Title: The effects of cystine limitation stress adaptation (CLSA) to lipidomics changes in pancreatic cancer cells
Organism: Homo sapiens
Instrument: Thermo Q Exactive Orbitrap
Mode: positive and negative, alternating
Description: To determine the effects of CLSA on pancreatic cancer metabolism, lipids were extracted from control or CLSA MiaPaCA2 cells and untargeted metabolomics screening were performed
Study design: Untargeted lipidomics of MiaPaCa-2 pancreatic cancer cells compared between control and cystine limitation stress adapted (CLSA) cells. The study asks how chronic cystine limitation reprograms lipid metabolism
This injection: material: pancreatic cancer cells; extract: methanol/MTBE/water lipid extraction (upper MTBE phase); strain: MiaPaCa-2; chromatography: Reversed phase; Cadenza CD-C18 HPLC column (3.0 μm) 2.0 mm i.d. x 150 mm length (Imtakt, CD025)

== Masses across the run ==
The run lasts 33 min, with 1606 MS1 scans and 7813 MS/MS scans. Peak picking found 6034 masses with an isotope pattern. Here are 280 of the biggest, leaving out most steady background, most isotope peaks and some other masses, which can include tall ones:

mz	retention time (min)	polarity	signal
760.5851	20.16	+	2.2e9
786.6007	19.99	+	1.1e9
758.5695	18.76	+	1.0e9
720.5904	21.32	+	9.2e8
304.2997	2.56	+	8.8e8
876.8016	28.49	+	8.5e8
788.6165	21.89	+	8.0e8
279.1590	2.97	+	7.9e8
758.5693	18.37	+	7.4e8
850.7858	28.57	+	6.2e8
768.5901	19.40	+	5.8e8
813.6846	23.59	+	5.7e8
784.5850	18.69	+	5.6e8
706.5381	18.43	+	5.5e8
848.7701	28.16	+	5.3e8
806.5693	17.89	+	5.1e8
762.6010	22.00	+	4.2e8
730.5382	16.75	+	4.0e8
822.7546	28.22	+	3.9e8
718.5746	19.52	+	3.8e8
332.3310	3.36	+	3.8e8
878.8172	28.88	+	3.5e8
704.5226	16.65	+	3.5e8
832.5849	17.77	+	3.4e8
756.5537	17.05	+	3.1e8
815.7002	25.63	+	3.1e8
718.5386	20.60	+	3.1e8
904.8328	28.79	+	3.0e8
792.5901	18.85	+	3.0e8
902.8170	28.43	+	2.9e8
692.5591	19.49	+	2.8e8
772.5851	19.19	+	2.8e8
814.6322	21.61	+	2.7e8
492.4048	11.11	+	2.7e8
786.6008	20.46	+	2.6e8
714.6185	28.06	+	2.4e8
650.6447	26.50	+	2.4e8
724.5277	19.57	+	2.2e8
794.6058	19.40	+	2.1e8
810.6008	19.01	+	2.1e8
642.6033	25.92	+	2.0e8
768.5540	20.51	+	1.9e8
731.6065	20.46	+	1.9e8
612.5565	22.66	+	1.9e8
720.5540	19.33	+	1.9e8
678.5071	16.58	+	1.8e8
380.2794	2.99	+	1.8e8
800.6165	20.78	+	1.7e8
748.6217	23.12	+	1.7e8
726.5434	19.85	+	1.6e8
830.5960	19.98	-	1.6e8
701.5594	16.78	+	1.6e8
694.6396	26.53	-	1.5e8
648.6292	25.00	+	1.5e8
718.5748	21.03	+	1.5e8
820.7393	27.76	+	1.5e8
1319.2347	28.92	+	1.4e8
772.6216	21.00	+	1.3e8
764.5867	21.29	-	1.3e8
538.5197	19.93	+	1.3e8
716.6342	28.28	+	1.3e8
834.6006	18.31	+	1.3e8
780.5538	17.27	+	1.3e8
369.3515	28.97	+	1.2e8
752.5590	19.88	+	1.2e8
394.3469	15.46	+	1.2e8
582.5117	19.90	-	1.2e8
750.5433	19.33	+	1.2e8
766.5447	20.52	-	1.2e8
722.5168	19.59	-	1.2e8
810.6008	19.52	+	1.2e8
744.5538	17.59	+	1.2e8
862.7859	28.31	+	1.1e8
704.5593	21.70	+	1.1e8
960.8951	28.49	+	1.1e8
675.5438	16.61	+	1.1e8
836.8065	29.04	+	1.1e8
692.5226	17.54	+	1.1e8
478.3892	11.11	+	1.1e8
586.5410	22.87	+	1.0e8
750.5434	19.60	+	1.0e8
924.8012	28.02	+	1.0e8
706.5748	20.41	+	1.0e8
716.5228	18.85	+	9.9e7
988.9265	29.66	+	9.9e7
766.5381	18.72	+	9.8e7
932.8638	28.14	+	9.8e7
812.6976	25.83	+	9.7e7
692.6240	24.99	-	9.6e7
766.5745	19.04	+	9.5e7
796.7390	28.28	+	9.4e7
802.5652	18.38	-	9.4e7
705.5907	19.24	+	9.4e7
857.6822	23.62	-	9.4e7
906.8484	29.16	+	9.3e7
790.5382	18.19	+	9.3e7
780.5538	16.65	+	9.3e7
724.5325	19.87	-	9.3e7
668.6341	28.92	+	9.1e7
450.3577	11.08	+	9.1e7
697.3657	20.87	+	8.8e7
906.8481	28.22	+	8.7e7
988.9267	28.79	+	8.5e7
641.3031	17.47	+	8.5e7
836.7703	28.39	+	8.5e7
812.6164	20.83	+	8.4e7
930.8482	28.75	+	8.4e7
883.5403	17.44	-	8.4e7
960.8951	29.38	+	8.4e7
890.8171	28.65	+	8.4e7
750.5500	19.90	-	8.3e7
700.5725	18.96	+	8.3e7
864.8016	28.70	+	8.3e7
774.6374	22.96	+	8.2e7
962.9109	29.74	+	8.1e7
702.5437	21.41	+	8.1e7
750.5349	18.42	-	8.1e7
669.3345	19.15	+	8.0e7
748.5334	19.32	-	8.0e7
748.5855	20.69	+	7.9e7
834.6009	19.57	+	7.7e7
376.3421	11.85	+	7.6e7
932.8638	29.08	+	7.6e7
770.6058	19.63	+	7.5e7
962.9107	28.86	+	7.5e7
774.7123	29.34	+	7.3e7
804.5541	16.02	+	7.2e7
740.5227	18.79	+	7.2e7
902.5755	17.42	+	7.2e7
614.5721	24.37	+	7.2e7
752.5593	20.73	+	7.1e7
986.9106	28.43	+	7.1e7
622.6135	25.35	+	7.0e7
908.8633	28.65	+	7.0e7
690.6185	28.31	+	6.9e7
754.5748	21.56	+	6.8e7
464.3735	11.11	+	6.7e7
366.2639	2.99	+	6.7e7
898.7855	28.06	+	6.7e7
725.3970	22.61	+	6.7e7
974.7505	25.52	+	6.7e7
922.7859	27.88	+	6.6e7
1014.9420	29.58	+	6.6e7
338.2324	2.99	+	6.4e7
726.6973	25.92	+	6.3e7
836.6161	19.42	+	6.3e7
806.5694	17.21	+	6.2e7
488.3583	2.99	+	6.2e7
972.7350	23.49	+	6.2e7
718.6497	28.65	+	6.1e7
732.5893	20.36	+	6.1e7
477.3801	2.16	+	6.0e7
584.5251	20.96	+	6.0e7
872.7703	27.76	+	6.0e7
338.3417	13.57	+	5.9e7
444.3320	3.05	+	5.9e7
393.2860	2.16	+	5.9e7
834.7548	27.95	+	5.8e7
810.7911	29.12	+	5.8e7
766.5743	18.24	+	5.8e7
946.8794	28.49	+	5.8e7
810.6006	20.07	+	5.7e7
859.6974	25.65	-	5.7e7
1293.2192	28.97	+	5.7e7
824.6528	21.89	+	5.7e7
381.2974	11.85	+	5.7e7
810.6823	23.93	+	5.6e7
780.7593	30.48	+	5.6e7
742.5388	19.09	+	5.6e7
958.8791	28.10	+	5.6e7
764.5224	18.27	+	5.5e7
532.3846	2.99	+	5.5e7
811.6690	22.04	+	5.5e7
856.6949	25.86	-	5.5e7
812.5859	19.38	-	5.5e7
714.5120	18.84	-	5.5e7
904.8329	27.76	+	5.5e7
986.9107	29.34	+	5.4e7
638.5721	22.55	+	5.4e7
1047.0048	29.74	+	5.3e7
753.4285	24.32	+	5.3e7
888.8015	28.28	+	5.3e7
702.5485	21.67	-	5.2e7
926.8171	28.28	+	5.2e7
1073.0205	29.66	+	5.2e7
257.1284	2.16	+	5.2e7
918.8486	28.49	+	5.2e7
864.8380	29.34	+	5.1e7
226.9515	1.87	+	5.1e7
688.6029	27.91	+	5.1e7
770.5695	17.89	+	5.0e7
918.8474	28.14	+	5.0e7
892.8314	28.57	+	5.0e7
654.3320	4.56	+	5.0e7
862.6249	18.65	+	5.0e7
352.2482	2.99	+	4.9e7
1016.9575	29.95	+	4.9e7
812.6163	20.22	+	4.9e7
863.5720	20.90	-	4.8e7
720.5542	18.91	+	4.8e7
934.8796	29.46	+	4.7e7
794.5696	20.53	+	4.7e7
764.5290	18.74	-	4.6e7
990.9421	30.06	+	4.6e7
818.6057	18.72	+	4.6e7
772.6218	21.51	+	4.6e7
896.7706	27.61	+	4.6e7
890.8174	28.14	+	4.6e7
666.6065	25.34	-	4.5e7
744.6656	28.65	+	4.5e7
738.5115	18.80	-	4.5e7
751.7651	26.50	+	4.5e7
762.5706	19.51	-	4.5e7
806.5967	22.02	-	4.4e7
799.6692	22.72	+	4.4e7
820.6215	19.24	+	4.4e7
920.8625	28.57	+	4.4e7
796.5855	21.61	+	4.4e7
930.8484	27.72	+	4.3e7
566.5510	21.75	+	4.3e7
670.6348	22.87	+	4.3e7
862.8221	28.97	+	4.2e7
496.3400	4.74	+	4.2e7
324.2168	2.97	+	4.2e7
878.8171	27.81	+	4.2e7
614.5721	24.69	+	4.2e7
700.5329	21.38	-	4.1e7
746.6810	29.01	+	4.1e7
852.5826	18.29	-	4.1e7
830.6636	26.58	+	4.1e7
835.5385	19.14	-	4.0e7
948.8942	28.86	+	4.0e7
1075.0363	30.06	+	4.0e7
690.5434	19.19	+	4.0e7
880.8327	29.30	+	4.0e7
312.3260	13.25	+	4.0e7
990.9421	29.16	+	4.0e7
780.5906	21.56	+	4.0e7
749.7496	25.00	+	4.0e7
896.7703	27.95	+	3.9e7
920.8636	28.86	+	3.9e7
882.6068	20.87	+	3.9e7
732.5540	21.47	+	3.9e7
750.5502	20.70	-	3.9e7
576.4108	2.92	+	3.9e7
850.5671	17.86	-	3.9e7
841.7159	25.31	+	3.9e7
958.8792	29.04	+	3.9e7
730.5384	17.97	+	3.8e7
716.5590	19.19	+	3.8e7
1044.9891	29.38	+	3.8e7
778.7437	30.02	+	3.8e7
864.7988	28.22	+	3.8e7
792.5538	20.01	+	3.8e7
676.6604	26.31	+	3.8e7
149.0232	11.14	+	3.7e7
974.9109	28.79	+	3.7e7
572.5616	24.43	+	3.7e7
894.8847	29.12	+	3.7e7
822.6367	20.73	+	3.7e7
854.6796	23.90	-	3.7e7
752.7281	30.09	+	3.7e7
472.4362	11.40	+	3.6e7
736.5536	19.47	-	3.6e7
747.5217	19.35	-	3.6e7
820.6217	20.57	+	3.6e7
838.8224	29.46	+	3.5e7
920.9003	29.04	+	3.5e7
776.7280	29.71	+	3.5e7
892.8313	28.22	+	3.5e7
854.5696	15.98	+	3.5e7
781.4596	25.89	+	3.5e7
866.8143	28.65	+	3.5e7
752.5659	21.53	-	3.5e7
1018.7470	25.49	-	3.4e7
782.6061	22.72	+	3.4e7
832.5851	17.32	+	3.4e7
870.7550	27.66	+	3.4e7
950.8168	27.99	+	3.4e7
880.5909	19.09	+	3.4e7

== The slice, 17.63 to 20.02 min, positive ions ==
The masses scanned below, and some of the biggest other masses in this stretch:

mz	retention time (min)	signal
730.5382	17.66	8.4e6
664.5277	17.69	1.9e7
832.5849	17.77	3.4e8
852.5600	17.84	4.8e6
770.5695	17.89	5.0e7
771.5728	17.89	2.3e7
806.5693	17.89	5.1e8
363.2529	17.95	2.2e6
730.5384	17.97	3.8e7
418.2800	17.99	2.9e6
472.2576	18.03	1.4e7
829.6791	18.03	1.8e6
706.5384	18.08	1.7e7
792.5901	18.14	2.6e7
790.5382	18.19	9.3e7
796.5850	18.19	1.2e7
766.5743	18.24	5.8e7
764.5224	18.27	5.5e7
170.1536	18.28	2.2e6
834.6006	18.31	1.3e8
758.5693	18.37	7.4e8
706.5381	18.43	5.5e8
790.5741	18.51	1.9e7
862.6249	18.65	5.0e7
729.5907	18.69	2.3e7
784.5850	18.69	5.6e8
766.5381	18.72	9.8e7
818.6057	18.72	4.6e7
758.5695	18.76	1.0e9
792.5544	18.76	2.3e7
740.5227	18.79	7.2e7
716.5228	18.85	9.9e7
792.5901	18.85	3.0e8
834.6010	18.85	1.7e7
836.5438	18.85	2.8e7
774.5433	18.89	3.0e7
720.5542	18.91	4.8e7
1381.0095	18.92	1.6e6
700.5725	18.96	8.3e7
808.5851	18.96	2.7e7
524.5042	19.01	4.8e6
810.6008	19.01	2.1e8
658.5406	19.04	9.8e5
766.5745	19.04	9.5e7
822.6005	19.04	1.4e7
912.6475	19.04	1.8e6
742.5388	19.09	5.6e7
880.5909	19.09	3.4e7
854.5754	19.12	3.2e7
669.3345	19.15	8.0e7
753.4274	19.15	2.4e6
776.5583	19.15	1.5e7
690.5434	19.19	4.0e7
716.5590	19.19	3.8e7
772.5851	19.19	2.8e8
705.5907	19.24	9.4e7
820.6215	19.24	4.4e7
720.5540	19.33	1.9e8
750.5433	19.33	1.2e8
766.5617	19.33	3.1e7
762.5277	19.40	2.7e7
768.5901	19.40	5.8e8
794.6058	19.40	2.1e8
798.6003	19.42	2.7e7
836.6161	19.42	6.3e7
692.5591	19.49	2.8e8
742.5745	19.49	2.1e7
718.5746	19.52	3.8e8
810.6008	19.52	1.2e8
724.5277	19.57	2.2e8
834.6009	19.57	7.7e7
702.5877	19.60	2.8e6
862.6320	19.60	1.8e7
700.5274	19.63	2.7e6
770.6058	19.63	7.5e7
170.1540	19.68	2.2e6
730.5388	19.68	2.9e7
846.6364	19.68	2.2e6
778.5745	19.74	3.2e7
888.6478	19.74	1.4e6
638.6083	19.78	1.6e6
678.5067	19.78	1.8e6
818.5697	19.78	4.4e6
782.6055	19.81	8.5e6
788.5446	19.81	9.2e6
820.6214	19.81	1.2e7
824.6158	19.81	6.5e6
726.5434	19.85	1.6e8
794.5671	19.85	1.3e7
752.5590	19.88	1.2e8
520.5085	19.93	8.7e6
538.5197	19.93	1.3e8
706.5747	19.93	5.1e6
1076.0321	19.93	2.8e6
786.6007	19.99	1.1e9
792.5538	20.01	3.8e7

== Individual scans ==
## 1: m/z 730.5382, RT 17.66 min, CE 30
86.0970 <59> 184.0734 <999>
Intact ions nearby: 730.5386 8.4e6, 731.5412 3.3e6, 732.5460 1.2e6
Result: Ion C40H77NO8P+, likely [M+H]+ of C40H76NO8P; structure open.
Fragment ions: 184.0734 = C5H15NO4P+; 86.0970 = C5H12N+

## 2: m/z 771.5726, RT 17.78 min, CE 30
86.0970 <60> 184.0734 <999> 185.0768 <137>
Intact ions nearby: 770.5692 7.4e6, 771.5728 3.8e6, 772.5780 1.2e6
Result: Tentative composition C43H81NO8P+.

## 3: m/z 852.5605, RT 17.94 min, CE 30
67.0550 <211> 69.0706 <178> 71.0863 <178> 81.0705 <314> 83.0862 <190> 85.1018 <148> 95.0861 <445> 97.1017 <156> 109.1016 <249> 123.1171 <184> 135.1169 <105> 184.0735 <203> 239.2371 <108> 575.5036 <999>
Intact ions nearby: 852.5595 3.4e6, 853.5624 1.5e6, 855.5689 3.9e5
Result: Tentative composition C43H83NO13P+. Class: Glycerophospholipids.
Fragment ions: 575.5036 = C37H67O4+; 239.2371 = C16H31O+; 184.0735 = C5H15NO4P+; 135.1169 = C10H15+; 123.1171 = C9H15+; 109.1016 = C8H13+; 97.1017 = C7H13+; 95.0861 = C7H11+; 85.1018 = C6H13+; 83.0862 = C6H11+; 81.0705 = C6H9+; 71.0863 = C5H11+; 69.0706 = C5H9+; 67.0550 = C5H7+

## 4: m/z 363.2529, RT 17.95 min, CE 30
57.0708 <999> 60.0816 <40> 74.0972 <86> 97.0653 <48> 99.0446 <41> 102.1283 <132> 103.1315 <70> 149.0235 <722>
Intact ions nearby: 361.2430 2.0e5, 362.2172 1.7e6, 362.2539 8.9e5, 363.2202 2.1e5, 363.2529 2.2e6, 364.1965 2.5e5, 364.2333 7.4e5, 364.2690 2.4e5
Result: Tentative composition C22H35O4+. The call may need more than this one scan.
Fragment ions: 149.0235 = C8H5O3+; 99.0446 = C5H7O2+; 97.0653 = C6H9O+; 57.0708 = C4H9+
Structure candidates for C22H34O4 [M+H]+, most likely first: Diisoheptyl phthalate, CC(C)CCCCOC(=O)c1ccccc1C(=O)OCCCCC(C)C 18%; Diheptyl phthalate, CCCCCCCOC(=O)c1ccccc1C(=O)OCCCCCCC 10%; none of these 72%

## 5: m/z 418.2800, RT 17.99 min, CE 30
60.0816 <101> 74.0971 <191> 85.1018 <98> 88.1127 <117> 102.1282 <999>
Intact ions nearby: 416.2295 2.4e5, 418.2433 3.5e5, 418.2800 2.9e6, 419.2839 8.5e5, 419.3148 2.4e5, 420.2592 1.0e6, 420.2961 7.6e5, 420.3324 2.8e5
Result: Tentative composition C21H40NO7+. The call may need more than this one scan.
Fragment ions: 85.1018 = C6H13+

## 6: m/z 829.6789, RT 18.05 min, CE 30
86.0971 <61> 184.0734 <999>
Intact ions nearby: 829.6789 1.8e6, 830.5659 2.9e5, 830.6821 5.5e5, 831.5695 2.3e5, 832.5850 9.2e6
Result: Tentative composition C47H94N2O7P+.
Fragment ions: 184.0734 = C5H15NO4P+; 86.0971 = C5H12N+

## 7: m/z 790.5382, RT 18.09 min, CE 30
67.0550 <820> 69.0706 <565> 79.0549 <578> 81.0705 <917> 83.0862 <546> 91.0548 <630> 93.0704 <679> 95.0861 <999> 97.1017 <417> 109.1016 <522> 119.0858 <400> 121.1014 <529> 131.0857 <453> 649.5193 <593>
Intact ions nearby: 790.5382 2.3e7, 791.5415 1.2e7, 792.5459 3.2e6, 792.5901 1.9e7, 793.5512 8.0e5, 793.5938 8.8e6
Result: Tentative composition C45H77NO8P+.
Fragment ions: 649.5193 = C43H69O4+; 131.0857 = C10H11+; 121.1014 = C9H13+; 119.0858 = C9H11+; 109.1016 = C8H13+; 97.1017 = C7H13+; 95.0861 = C7H11+; 93.0704 = C7H9+; 91.0548 = C7H7+; 83.0862 = C6H11+; 81.0705 = C6H9+; 79.0549 = C6H7+; 69.0706 = C5H9+; 67.0550 = C5H7+

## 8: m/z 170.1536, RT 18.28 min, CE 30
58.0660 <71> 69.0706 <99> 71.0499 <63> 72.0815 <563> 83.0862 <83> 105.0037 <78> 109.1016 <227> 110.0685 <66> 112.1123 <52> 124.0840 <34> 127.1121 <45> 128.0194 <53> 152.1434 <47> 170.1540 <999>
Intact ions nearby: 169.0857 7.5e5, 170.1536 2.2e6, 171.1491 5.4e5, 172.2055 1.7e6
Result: Ion C10H20NO+, likely [M+H]+ of C10H19NO; structure open.
Fragment ions: 170.1540 = C10H20NO+ precursor; 152.1434 = C10H18N+ loss of H2O; 127.1121 = C8H15O+ loss of C2H5N; 112.1123 = C7H14N+ loss of C3H6O; 109.1016 = C8H13+ loss of C2H7NO; 83.0862 = C6H11+ loss of C4H9NO; 72.0815 = C4H10N+ loss of C6H10O; 71.0499 = C4H7O+ loss of C6H13N; 69.0706 = C5H9+; 58.0660 = C3H8N+

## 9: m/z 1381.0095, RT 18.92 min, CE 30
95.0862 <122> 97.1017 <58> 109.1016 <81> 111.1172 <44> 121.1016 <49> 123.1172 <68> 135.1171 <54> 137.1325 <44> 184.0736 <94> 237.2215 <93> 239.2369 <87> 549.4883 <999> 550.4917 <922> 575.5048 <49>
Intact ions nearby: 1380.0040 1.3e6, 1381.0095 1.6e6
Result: By mass alone: 135.1171 C10H15+, 123.1172 C9H15+, 109.1016 C8H13+, 97.1017 C7H13+, 95.0862 C7H11+.

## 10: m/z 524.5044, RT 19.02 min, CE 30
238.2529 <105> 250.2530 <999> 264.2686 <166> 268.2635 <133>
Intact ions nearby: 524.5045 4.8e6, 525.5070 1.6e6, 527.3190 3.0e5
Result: Ion C33H66NO3+, likely [M+H]+ of C33H65NO3; structure open.
Fragment ions: 268.2635 = C17H34NO+; 264.2686 = C18H34N+; 250.2530 = C17H32N+; 238.2529 = C16H32N+

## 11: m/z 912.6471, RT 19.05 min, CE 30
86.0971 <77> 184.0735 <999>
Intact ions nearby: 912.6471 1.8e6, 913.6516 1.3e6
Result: Probably PC 46:9, C54H90NO8P, as [M+H]+.
Fragment ions: 184.0735 = C5H15NO4P+; 86.0971 = C5H12N+

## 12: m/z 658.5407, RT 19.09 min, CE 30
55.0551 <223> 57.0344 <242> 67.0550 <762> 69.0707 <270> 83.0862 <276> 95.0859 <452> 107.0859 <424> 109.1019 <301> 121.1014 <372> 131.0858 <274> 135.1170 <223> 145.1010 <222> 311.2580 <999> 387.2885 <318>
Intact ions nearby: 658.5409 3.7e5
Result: Tentative composition C41H72NO5+.
Fragment ions: 387.2885 = C25H39O3+; 311.2580 = C19H35O3+; 145.1010 = C11H13+; 135.1170 = C10H15+; 131.0858 = C10H11+; 121.1014 = C9H13+; 109.1019 = C8H13+; 107.0859 = C8H11+; 95.0859 = C7H11+; 83.0862 = C6H11+; 69.0707 = C5H9+; 67.0550 = C5H7+; 57.0344 = C3H5O+; 55.0551 = C4H7+

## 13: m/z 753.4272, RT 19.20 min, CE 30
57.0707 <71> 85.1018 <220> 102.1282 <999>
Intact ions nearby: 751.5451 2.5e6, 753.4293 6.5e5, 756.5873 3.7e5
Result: By mass alone: 102.1282 C6H16N+, 85.1018 C6H13+. Ranked ion formulas (unconfirmed): C49H57N2O5+, score 0.13.

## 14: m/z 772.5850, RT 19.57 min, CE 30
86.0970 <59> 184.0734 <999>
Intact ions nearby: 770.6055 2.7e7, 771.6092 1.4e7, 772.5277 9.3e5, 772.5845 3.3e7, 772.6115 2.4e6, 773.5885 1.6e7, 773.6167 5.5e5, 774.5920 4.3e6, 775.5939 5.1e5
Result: The ion is C43H83NO8P+.
Fragment ions: 184.0734 = C5H15NO4P+; 86.0970 = C5H12N+

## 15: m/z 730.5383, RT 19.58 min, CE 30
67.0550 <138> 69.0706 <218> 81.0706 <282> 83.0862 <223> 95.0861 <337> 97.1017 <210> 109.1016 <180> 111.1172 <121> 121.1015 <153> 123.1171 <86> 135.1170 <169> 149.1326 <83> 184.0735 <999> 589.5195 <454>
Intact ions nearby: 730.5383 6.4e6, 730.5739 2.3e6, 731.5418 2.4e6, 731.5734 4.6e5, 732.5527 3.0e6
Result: The ion is C40H77NO8P+. Class: Glycerophospholipids.
Fragment ions: 589.5195 = C38H69O4+; 184.0735 = C5H15NO4P+; 149.1326 = C11H17+; 135.1170 = C10H15+; 123.1171 = C9H15+; 121.1015 = C9H13+; 111.1172 = C8H15+; 109.1016 = C8H13+; 97.1017 = C7H13+; 95.0861 = C7H11+; 83.0862 = C6H11+; 81.0706 = C6H9+; 69.0706 = C5H9+; 67.0550 = C5H7+

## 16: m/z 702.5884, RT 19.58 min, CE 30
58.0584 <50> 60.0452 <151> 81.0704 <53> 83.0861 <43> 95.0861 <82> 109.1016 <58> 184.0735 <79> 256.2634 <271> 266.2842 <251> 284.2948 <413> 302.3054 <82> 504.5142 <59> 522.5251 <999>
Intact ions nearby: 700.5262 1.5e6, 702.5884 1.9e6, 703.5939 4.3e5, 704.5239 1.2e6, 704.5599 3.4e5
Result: [M+H]+ of C40H79NO8. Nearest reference: HexCer 34:0;O2; the fit is partial. Sum composition; the individual chains are not resolved.
Fragment ions: 522.5251 = C34H68NO2+; 504.5142 = C34H66NO+; 302.3054 = C18H40NO2+; 284.2948 = C18H38NO+; 266.2842 = C18H36N+; 256.2634 = C16H34NO+; 95.0861 = C7H11+

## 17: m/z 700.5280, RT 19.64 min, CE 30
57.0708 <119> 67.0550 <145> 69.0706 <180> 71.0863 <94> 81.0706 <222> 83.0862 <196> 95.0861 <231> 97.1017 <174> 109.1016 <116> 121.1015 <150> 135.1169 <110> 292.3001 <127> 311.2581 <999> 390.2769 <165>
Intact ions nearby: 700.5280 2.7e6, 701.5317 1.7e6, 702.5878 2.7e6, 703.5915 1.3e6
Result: Lipid PE O-34:3 (C39H74NO7P, [M+H]+); chains and positions are not fixed.
Fragment ions: 390.2769 = C20H41NO4P+; 311.2581 = C19H35O3+; 292.3001 = C20H38N+; 135.1169 = C10H15+; 121.1015 = C9H13+; 109.1016 = C8H13+; 97.1017 = C7H13+; 95.0861 = C7H11+; 83.0862 = C6H11+; 81.0706 = C6H9+; 71.0863 = C5H11+; 69.0706 = C5H9+; 67.0550 = C5H7+; 57.0708 = C4H9+

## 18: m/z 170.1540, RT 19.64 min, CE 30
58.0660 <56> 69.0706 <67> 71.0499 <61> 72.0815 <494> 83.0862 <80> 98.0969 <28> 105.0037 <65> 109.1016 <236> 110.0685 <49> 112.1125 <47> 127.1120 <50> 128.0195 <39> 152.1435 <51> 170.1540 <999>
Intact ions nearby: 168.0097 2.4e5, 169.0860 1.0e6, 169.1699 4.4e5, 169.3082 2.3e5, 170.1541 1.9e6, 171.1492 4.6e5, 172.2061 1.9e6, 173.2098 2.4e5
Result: The ion is C10H20NO+.
Fragment ions: 170.1540 = C10H20NO+ precursor; 152.1435 = C10H18N+ loss of H2O; 127.1120 = C8H15O+ loss of C2H5N; 112.1125 = C7H14N+ loss of C3H6O; 109.1016 = C8H13+ loss of C2H7NO; 98.0969 = C6H12N+ loss of C4H8O; 83.0862 = C6H11+ loss of C4H9NO; 72.0815 = C4H10N+ loss of C6H10O; 71.0499 = C4H7O+ loss of C6H13N; 69.0706 = C5H9+; 58.0660 = C3H8N+

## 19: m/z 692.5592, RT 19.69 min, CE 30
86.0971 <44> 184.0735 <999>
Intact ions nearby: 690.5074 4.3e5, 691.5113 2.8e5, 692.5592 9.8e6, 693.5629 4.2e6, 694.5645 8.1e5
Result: Level 3: PC O-30:0 | C38H78NO7P | [M+H]+.
Fragment ions: 184.0735 = C5H15NO4P+; 86.0971 = C5H12N+

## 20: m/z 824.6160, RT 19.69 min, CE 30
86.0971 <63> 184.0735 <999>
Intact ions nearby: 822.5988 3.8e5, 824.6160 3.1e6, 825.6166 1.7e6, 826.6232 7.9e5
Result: Ion C47H87NO8P+, likely [M+H]+ of C47H86NO8P; structure open.
Fragment ions: 184.0735 = C5H15NO4P+; 86.0971 = C5H12N+

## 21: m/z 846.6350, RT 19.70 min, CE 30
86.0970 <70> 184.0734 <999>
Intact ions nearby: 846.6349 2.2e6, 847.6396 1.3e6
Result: Lipid: PC O-42:7 (C50H88NO7P, [M+H]+). Only the total of carbons and double bonds is known.
Fragment ions: 184.0734 = C5H15NO4P+; 86.0970 = C5H12N+

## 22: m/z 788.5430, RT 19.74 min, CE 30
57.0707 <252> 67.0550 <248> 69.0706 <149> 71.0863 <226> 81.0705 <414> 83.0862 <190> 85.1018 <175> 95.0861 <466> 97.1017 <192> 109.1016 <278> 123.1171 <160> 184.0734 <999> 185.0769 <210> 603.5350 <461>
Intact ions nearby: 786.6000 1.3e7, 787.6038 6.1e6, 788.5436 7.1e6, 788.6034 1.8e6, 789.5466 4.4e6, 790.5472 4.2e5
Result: PS 36:2, C42H78NO10P, [M+H]+; phosphatidylserine by its class-specific fragments. Only the total of carbons and double bonds is known.
Fragment ions: 603.5350 = C39H71O4+; 123.1171 = C9H15+; 109.1016 = C8H13+; 97.1017 = C7H13+; 95.0861 = C7H11+; 85.1018 = C6H13+; 83.0862 = C6H11+; 81.0705 = C6H9+; 71.0863 = C5H11+; 69.0706 = C5H9+; 67.0550 = C5H7+; 57.0707 = C4H9+

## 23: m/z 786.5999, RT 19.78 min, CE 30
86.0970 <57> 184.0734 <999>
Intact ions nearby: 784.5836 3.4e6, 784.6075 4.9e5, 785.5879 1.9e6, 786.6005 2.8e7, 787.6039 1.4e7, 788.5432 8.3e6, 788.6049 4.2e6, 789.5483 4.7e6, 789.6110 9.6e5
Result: The ion is C44H85NO8P+.
Fragment ions: 184.0734 = C5H15NO4P+; 86.0970 = C5H12N+

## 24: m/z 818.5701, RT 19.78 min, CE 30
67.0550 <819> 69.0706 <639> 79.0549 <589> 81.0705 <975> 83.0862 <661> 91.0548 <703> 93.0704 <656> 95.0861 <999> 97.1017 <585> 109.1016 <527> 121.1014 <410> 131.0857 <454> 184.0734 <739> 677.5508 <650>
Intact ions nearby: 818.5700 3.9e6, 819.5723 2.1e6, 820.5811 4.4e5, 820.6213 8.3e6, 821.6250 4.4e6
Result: The ion is C47H81NO8P+. Class: Glycerophospholipids.
Fragment ions: 677.5508 = C45H73O4+; 184.0734 = C5H15NO4P+; 131.0857 = C10H11+; 121.1014 = C9H13+; 109.1016 = C8H13+; 97.1017 = C7H13+; 95.0861 = C7H11+; 93.0704 = C7H9+; 91.0548 = C7H7+; 83.0862 = C6H11+; 81.0705 = C6H9+; 79.0549 = C6H7+; 69.0706 = C5H9+; 67.0550 = C5H7+

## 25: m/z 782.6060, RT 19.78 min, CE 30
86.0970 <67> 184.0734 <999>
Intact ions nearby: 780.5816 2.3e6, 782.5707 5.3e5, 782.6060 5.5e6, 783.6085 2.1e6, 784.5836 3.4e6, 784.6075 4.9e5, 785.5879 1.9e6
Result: Tentative composition C45H85NO7P+.
Fragment ions: 184.0734 = C5H15NO4P+; 86.0970 = C5H12N+

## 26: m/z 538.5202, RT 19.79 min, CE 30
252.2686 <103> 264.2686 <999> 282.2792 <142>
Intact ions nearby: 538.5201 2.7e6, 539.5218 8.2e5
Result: Level 3: Cer 18:1;O2/16:0 | C34H67NO3 | [M+H]+. Double-bond positions are not determined.
Fragment ions: 282.2792 = C18H36NO+; 264.2686 = C18H34N+; 252.2686 = C17H34N+

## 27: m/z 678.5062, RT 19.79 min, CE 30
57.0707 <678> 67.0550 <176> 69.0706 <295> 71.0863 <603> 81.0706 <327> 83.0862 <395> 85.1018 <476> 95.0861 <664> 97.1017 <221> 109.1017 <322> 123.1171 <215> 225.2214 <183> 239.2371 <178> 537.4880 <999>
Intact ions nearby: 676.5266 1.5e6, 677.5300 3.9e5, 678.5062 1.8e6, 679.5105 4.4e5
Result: The ion is C36H73NO8P+.
Fragment ions: 537.4880 = C34H65O4+; 239.2371 = C16H31O+; 225.2214 = C15H29O+; 123.1171 = C9H15+; 109.1017 = C8H13+; 97.1017 = C7H13+; 95.0861 = C7H11+; 85.1018 = C6H13+; 83.0862 = C6H11+; 81.0706 = C6H9+; 71.0863 = C5H11+; 69.0706 = C5H9+; 67.0550 = C5H7+; 57.0707 = C4H9+

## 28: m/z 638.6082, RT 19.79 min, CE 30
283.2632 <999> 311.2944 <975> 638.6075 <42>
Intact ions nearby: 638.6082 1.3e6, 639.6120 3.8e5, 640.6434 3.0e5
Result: The ion is C40H80NO4+.
Fragment ions: 638.6075 = C40H80NO4+ precursor; 311.2944 = C20H39O2+; 283.2632 = C18H35O2+

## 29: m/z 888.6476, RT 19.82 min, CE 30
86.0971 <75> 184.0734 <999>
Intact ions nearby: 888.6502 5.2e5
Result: Lipid PC 44:7 (C52H90NO8P, [M+H]+); chains and positions are not fixed.
Fragment ions: 184.0734 = C5H15NO4P+; 86.0971 = C5H12N+

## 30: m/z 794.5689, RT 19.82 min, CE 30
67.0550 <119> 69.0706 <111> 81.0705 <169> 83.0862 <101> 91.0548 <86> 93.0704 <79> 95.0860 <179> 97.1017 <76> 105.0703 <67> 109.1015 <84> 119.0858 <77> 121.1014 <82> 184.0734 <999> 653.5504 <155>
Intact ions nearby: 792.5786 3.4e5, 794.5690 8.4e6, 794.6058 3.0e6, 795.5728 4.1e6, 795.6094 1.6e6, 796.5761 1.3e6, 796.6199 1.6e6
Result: The ion is C45H81NO8P+. Class: Glycerophospholipids.
Fragment ions: 653.5504 = C43H73O4+; 184.0734 = C5H15NO4P+; 121.1014 = C9H13+; 119.0858 = C9H11+; 109.1015 = C8H13+; 105.0703 = C8H9+; 97.1017 = C7H13+; 95.0860 = C7H11+; 93.0704 = C7H9+; 91.0548 = C7H7+; 83.0862 = C6H11+; 81.0705 = C6H9+; 69.0706 = C5H9+; 67.0550 = C5H7+

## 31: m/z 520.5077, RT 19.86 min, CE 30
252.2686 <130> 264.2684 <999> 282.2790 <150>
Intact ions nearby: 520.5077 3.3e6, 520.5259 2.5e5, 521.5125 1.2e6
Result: The fragments point to ceramide: Cer 18:1;O2/16:0, C34H67NO3, [M+H-H2O]+. Double-bond positions are not determined.
Fragment ions: 282.2790 = C18H36NO+; 264.2684 = C18H34N+; 252.2686 = C17H34N+

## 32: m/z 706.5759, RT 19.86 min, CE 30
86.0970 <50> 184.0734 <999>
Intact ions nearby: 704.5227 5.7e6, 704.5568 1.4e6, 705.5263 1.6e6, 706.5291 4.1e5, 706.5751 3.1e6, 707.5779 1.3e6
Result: Ion C39H81NO7P+, likely [M+H]+ of C39H80NO7P; structure open.
Fragment ions: 184.0734 = C5H15NO4P+; 86.0970 = C5H12N+

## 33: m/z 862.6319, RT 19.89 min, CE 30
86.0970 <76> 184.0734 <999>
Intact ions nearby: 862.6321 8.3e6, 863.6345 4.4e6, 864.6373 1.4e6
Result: Lipid: PC 42:6 (C50H88NO8P, [M+H]+). Only the total of carbons and double bonds is known.
Fragment ions: 184.0734 = C5H15NO4P+; 86.0970 = C5H12N+

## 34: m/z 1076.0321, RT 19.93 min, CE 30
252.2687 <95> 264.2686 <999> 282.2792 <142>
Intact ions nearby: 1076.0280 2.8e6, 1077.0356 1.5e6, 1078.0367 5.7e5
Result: The ion is C68H135N2O6+.
Fragment ions: 282.2792 = C18H36NO+; 264.2686 = C18H34N+; 252.2687 = C17H34N+

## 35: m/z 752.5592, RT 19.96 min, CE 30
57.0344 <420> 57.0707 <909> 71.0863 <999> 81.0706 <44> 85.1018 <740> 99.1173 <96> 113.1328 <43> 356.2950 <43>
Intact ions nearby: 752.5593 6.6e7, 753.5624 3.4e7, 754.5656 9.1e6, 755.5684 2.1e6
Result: The ion is C43H79NO7P+. Class: Glycerophospholipids.
Fragment ions: 356.2950 = C24H38NO+; 113.1328 = C8H17+; 99.1173 = C7H15+; 85.1018 = C6H13+; 81.0706 = C6H9+; 71.0863 = C5H11+; 57.0707 = C4H9+; 57.0344 = C3H5O+

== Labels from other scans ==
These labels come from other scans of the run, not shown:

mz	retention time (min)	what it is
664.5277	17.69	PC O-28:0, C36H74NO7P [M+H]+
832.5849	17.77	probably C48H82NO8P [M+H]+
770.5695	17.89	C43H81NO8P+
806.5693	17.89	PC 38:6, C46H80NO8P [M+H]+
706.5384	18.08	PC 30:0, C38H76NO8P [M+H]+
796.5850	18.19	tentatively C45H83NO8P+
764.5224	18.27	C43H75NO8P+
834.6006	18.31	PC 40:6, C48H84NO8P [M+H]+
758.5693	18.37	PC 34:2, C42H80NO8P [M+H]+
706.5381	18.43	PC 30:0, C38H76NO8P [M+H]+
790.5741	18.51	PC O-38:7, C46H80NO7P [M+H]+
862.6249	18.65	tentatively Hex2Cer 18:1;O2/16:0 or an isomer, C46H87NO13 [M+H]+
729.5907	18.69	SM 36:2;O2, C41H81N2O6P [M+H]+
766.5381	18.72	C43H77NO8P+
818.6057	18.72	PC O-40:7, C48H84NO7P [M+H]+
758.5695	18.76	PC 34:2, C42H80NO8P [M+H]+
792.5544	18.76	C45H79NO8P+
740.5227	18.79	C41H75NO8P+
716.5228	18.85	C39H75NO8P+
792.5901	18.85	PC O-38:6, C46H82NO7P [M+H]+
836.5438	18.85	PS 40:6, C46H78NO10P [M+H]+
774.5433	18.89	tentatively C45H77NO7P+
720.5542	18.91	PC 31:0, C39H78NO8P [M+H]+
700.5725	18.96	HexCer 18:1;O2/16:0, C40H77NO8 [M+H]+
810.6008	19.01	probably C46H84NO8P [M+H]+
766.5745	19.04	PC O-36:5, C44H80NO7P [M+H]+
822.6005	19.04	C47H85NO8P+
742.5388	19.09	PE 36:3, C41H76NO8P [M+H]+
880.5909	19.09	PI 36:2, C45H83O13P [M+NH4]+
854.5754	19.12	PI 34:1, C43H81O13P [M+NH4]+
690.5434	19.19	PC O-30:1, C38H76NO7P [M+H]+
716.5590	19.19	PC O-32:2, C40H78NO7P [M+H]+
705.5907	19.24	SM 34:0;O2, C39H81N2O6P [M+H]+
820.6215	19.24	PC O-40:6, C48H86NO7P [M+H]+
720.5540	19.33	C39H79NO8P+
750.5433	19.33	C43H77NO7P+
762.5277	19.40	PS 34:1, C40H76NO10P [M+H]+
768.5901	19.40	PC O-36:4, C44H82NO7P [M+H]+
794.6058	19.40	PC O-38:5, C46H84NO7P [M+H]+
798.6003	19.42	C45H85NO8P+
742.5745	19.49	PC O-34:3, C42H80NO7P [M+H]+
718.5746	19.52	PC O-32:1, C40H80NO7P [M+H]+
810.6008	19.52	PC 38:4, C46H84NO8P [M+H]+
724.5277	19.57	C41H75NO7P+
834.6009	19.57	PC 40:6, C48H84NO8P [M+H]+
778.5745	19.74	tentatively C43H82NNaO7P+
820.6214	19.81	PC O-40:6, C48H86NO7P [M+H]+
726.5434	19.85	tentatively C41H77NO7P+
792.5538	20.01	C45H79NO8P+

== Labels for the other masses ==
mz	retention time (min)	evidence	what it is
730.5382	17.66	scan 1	probably C40H76NO8P [M+H]+
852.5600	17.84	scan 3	tentatively C43H83NO13P+
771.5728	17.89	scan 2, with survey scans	probably an isotope peak of 770.5695
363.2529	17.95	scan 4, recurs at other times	tentatively C22H35O4+ (perhaps background, or a peak's tail)
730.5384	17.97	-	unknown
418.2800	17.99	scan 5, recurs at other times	tentatively C21H40NO7+ (perhaps background, or a peak's tail)
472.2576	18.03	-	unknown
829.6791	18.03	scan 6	tentatively C47H94N2O7P+
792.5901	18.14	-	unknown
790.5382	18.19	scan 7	tentatively C45H77NO8P+
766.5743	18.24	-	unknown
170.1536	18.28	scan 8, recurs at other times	probably C10H19NO [M+H]+ (perhaps background, or a peak's tail)
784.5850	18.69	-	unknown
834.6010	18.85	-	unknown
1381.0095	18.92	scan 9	unknown
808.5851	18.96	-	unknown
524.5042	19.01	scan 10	probably C33H65NO3 [M+H]+
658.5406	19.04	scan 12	tentatively C41H72NO5+
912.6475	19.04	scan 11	likely PC 46:9, C54H90NO8P [M+H]+
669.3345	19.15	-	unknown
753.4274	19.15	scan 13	unknown
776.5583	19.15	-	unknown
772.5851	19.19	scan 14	C43H83NO8P+
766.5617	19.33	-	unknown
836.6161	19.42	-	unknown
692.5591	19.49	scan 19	PC O-30:0, C38H78NO7P [M+H]+
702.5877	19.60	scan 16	tentatively HexCer 34:0;O2 or an isomer, C40H79NO8 [M+H]+
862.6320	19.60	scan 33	PC 42:6, C50H88NO8P [M+H]+
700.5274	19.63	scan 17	PE O-34:3, C39H74NO7P [M+H]+
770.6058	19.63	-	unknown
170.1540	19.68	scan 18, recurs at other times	C10H20NO+ (perhaps background, or a peak's tail)
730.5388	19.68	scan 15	C40H77NO8P+
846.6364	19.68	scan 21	PC O-42:7, C50H88NO7P [M+H]+
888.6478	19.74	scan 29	PC 44:7, C52H90NO8P [M+H]+
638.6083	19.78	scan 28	C40H80NO4+
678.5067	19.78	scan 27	C36H73NO8P+
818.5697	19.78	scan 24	C47H81NO8P+
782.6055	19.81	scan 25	tentatively C45H85NO7P+
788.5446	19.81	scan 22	PS 36:2, C42H78NO10P [M+H]+
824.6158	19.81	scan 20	probably C47H86NO8P [M+H]+
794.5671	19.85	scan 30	C45H81NO8P+
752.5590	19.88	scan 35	C43H79NO7P+
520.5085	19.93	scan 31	Cer 18:1;O2/16:0, C34H67NO3 [M+H-H2O]+
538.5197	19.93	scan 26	Cer 18:1;O2/16:0, C34H67NO3 [M+H]+
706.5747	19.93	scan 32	probably C39H80NO7P [M+H]+
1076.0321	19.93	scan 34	C68H135N2O6+
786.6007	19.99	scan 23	C44H85NO8P+